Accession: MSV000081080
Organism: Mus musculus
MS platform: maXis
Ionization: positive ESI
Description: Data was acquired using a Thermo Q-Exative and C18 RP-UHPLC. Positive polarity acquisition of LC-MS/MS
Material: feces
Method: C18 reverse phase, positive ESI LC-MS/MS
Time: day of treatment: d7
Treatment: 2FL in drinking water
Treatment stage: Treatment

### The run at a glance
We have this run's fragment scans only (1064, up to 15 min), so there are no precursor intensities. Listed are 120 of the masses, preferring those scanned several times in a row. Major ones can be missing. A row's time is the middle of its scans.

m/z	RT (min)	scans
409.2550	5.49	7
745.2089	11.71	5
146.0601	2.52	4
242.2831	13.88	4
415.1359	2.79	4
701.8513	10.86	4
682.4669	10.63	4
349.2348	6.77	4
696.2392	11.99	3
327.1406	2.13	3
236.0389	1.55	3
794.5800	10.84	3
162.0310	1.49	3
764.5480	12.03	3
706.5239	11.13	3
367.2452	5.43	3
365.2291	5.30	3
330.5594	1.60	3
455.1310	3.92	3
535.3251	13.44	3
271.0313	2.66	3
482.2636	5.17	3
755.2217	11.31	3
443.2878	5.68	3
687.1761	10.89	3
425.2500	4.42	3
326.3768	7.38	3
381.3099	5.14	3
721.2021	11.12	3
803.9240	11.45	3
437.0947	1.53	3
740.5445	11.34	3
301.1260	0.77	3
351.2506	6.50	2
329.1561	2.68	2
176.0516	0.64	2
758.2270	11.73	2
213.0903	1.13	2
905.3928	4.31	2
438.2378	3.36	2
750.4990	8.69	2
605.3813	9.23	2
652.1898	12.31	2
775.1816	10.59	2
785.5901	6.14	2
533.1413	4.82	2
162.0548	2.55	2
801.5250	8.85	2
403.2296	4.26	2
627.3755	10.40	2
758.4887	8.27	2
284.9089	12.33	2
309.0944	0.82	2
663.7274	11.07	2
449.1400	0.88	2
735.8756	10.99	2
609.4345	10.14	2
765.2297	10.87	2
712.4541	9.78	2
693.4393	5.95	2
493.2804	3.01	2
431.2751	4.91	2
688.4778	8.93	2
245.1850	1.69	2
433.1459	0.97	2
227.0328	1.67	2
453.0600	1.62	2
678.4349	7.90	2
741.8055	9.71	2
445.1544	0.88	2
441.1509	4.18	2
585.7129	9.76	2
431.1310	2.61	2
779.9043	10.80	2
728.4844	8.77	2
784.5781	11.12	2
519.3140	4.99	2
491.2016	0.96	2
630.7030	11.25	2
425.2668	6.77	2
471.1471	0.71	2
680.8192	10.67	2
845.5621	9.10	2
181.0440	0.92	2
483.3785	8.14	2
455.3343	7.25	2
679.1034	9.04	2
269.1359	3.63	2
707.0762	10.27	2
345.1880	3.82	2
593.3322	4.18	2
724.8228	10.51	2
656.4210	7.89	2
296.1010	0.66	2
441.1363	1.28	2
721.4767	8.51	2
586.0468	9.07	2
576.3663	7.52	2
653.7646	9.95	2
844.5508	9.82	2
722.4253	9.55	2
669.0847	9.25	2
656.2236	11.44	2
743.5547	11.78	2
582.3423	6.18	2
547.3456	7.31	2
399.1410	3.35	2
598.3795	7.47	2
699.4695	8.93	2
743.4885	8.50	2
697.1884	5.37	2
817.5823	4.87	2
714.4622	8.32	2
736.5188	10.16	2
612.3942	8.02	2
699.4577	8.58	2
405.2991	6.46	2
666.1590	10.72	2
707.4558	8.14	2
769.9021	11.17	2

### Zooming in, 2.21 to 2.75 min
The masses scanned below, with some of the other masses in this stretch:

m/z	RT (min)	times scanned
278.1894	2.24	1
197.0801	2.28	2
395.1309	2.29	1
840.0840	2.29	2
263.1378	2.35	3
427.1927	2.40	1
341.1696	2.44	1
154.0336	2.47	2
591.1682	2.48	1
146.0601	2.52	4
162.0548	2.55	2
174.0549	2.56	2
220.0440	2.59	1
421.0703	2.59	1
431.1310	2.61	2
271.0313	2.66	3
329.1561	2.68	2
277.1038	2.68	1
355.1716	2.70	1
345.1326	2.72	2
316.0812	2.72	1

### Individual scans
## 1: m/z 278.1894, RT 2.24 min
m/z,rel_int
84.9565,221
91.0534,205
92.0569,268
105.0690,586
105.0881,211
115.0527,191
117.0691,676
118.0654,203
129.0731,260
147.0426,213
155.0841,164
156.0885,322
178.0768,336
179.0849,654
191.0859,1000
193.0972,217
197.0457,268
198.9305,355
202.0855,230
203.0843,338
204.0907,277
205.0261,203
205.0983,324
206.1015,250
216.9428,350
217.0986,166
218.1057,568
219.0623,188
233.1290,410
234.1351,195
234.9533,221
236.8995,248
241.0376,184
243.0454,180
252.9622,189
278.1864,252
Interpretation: The ion is C20H24N+. Some main peaks are unassigned, so the spectrum may be mixed.

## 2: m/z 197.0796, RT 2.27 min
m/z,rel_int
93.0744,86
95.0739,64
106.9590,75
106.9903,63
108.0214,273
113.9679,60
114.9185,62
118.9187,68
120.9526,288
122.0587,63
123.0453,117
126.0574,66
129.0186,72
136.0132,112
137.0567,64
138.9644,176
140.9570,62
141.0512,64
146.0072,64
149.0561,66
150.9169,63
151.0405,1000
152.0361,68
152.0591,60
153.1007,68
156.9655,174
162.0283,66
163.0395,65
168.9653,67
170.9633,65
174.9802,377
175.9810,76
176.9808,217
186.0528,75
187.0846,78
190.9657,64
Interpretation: The ion is C10H13O4+. A better scan would help confirm this. Some main peaks are unassigned, so the spectrum may be mixed.

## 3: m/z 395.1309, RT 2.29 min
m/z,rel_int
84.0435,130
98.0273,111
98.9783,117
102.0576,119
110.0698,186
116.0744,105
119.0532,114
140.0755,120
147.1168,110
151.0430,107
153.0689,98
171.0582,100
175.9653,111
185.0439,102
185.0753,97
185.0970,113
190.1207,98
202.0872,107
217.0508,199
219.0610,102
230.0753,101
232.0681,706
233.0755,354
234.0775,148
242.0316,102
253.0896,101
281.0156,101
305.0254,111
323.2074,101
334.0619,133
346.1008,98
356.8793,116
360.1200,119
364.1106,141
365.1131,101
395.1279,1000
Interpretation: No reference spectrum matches. No formula scored well. By mass alone: 147.1168 C11H15+.

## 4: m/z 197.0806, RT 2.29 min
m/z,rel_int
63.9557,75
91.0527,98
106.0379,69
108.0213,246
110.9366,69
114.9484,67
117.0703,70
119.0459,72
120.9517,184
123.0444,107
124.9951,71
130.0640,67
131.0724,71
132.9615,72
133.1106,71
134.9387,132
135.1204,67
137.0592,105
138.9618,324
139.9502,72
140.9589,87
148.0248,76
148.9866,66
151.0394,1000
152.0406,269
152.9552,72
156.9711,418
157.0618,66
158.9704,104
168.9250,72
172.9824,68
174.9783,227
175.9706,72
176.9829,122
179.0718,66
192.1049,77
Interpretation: The ion is C10H13O4+. Some main peaks are unassigned, so the spectrum may be mixed.

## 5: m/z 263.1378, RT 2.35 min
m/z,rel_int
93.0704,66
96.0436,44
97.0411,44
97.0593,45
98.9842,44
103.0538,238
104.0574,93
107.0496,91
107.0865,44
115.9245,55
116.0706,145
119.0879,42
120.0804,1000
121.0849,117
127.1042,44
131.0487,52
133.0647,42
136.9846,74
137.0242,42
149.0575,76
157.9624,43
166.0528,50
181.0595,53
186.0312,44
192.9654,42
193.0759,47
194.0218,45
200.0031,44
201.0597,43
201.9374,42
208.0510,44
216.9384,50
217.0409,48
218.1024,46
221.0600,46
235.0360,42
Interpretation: Best ion formula, uncertain: C14H19N2O3+.
Annotated peaks: 93.0704 C7H9+; 96.0436 C5H6NO+; 103.0538 C8H7+; 107.0496 C7H7O+; 116.0706 C5H10NO2+; 120.0804 C8H10N+; 131.0487 C9H7O+; 133.0647 C9H9O+; 137.0242 C7H5O3+; 193.0759 C13H9N2+

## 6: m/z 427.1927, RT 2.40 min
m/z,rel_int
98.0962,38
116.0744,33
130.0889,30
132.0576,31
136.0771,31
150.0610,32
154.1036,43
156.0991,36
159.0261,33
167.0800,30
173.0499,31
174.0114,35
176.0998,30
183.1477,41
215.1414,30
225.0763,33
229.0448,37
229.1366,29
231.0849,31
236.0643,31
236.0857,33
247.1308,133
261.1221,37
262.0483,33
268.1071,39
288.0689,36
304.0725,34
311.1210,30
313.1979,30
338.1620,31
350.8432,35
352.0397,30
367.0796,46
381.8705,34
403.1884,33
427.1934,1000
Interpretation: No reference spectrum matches. No formula scored well. Precursor loses C6H12O6 to 247.1308. By mass alone: 98.0962 C6H12N+.

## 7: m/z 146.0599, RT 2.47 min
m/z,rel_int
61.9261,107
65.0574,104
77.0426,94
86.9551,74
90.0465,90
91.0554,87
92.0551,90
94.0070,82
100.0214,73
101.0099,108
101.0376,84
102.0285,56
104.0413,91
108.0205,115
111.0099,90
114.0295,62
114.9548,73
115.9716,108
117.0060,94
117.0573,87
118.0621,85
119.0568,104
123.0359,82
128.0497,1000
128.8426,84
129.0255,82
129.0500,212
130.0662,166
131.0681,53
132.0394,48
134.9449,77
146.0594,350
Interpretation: The ion is C9H8NO+.

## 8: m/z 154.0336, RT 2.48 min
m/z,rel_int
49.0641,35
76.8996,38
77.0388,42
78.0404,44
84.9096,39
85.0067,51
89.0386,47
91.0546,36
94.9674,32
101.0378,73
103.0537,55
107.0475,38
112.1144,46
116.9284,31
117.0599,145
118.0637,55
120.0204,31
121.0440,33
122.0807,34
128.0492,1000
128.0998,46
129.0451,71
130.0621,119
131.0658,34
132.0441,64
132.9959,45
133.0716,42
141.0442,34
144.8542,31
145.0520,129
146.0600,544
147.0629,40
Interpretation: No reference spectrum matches. No formula scored well.

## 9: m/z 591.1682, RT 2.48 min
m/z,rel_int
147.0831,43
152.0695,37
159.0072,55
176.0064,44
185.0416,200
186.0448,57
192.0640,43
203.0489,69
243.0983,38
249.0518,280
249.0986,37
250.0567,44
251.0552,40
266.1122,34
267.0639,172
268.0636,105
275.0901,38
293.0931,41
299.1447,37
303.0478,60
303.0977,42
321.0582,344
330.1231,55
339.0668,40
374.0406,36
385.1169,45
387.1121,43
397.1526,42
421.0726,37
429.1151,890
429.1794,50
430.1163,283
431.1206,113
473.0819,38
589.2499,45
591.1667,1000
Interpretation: Ion C26H32NaO14+, likely [M+Na]+ of C26H32O14; structure open.
Annotated peaks: 185.0416 C6H10NaO5+; 243.0983 C13H16NaO3+; 249.0518 C14H10NaO3+; 267.0639 C16H11O4+; 303.0478 C13H12NaO7+; 303.0977 C18H16NaO3+; 321.0582 C13H14NaO8+; 339.0668 C13H16NaO9+; 421.0726 C17H18NaO11+; 429.1151 C20H22NaO9+; 591.1667 precursor

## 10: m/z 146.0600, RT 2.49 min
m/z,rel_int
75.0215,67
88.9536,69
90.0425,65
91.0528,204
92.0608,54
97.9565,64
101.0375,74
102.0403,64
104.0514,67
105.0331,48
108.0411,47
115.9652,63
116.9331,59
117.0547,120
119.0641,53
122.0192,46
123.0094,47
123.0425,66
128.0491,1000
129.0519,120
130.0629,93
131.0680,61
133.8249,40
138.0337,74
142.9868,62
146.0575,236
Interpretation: The ion is C9H8NO+.
Annotated peaks: 105.0331 C7H5O+; 128.0491 C9H6N+

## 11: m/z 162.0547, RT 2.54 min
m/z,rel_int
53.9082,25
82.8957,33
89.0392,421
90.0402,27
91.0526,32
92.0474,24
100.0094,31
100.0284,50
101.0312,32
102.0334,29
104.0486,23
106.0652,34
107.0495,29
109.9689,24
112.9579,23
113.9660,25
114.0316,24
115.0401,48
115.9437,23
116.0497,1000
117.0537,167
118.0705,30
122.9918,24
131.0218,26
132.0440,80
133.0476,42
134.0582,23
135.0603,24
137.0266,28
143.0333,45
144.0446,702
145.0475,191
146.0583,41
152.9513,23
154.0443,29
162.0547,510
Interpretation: Ion C9H8NO2+, likely [M+H]+ of C9H7NO2; structure open.
Structure candidates for C9H7NO2 [M+H]+, most likely first: 2,8-Quinolinediol, O=c1ccc2cccc(O)c2[nH]1 (7%); quinoline-2,6-diol, Oc1ccc2nc(O)ccc2c1 (4%); Quinoline-4,8-diol, Oc1ccnc2c(O)cccc12 (4%); none of these (85%)
Annotated peaks: 89.0392 C7H5+; 116.0497 C8H6N+; 132.0440 C8H6NO+; 144.0446 C9H6NO+; 162.0547 precursor

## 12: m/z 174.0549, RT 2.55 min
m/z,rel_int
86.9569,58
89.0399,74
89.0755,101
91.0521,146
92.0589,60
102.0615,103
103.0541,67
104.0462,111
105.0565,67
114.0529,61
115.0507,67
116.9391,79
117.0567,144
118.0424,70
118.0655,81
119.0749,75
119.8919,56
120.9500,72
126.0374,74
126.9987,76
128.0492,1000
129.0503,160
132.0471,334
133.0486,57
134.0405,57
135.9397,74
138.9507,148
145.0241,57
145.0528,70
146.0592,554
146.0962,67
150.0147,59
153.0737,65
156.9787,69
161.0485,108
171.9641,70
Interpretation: Ion C10H8NO2+, likely [M+H]+ of C10H7NO2; structure open. A better scan would help confirm this.
Structure candidates, most likely first: (2-oxo-2,3-dihydro-1H-indol-3-yl)acetic acid, O=C(O)CC1C(O)=Nc2ccccc21 as [M+H-H2O]+ (6%); 1-Nitroso-2-naphthol, O=Nc1c(O)ccc2ccccc12 as [M+H]+ (4%); 4-quinolinecarboxylic acid, O=C(O)c1ccnc2ccccc12 as [M+H]+ (3%); none of these (87%)
Annotated peaks: 103.0541 C8H7+; 117.0567 C8H7N+•; 118.0655 C8H8N+; 128.0492 C9H6N+; 146.0592 C9H8NO+

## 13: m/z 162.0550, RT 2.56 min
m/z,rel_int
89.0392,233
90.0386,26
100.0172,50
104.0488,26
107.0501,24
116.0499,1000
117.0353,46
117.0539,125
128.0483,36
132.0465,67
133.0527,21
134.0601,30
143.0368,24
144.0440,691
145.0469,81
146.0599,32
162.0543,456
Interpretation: The ion is C9H8NO2+.
Annotated peaks: 89.0392 C7H5+; 116.0499 C8H6N+; 144.0440 C9H6NO+; 162.0543 precursor

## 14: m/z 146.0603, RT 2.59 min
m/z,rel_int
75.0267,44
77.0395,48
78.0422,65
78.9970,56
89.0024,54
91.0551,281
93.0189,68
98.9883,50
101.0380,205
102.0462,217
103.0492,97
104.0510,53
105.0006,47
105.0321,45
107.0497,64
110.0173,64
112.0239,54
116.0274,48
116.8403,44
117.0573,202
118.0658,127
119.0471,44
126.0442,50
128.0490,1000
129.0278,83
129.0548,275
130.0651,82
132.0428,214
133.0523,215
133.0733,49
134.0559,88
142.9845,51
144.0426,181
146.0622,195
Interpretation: The ion is C9H8NO+.
Annotated peaks: 77.0395 C6H5+; 91.0551 C7H7+; 101.0380 C8H5+; 102.0462 C8H6+•; 107.0497 C7H7O+; 117.0573 C8H7N+•; 118.0658 C8H8N+; 128.0490 C9H6N+; 133.0523 C8H7NO+•

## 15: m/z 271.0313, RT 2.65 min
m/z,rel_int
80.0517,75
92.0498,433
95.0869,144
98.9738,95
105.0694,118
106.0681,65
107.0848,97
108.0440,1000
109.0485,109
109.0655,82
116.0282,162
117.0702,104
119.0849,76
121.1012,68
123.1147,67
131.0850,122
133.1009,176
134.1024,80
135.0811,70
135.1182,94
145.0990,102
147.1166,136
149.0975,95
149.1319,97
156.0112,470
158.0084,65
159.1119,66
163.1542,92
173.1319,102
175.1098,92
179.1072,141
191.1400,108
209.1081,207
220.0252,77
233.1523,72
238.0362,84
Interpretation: Likely sulfamethizole, Cc1nnc(NS(=O)(=O)c2ccc(N)cc2)s1 (C9H10N4O2S2, [M+H]+). Class: Benzene and substituted derivatives.
Structure candidates for C9H10N4O2S2 [M+H]+, most likely first: sulfamethizole, Cc1nnc(NS(=O)(=O)c2ccc(N)cc2)s1 (78%); Cc1nsc(NS(=O)(=O)c2ccc(N)cc2)n1 (3%); none of these (19%)
Annotated peaks: 92.0498 C6H6N+ (piece *c1ccc(N)cc1); 108.0440 C6H6NO+; 109.0655 C7H9O+; 116.0282 C3H6N3S+; 156.0112 C6H6NO2S+ (piece *S(=O)(=O)c1ccc(N)cc1); 158.0084 C6H8NS2+

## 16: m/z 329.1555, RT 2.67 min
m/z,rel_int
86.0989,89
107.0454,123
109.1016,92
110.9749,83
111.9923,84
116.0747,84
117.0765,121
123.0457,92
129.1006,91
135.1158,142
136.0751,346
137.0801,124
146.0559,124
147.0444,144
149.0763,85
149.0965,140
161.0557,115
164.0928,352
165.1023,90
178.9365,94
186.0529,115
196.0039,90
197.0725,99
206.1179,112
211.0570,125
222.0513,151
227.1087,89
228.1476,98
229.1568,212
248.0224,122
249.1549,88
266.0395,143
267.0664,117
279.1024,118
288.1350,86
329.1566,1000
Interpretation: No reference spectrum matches. No formula scored well. By mass alone: 149.0965 C10H13O+, 109.1016 C8H13+.

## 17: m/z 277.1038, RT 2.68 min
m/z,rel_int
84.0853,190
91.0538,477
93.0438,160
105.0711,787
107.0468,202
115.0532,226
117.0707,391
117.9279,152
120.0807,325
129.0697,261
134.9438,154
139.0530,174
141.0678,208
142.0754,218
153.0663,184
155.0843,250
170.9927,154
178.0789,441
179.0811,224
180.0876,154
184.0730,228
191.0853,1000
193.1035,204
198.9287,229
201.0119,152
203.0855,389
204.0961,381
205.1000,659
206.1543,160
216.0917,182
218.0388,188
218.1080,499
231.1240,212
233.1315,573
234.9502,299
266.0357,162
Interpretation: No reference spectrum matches. No formula scored well. By mass alone: 91.0538 C7H7+. Commonly read as 91.0538 (benzyl or tropylium), though other structures fit.

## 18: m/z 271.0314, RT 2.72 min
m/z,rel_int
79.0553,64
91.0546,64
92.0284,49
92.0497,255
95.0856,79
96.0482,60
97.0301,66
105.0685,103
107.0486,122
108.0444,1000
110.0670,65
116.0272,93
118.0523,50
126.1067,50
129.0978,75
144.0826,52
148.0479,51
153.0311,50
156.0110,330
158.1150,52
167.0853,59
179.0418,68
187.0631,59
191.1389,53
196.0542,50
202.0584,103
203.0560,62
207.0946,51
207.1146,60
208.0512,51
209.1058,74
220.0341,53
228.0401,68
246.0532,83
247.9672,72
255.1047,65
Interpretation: [M+H]+ of C9H10N4O2S2; best candidate, uncertain: sulfamethizole, Cc1nnc(NS(=O)(=O)c2ccc(N)cc2)s1. Class: Benzene and substituted derivatives.
Structure candidates for C9H10N4O2S2 [M+H]+, most likely first: sulfamethizole, Cc1nnc(NS(=O)(=O)c2ccc(N)cc2)s1 (56%); none of these (44%)
Annotated peaks: 91.0546 C7H7+; 92.0497 C6H6N+; 95.0856 C7H11+; 107.0486 C7H7O+; 108.0444 C6H6NO+; 116.0272 C3H6N3S+; 156.0110 C6H6NO2S+; 196.0542 C8H10N3OS+; 203.0560 C9H7N4O2+

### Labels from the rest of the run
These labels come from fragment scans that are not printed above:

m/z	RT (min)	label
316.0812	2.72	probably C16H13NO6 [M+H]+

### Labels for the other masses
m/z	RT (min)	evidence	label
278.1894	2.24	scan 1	probably C20H24N+ (the spectrum may be mixed)
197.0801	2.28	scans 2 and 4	probably C10H13O4+ (the spectrum may be mixed)
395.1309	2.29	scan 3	no label
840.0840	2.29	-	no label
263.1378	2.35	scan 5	tentatively C14H19N2O3+
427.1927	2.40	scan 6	no label
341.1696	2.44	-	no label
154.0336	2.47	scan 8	no label
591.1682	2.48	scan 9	probably C26H32O14 [M+Na]+
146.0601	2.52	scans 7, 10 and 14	probably C9H8NO+
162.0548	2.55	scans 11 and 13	probably C9H7NO2 [M+H]+
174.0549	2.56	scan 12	probably C10H7NO2 [M+H]+
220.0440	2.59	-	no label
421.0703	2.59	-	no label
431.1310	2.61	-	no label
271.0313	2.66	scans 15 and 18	likely sulfamethizole, C9H10N4O2S2 [M+H]+, often an added standard
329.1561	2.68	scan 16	no label
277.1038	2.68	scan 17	no label
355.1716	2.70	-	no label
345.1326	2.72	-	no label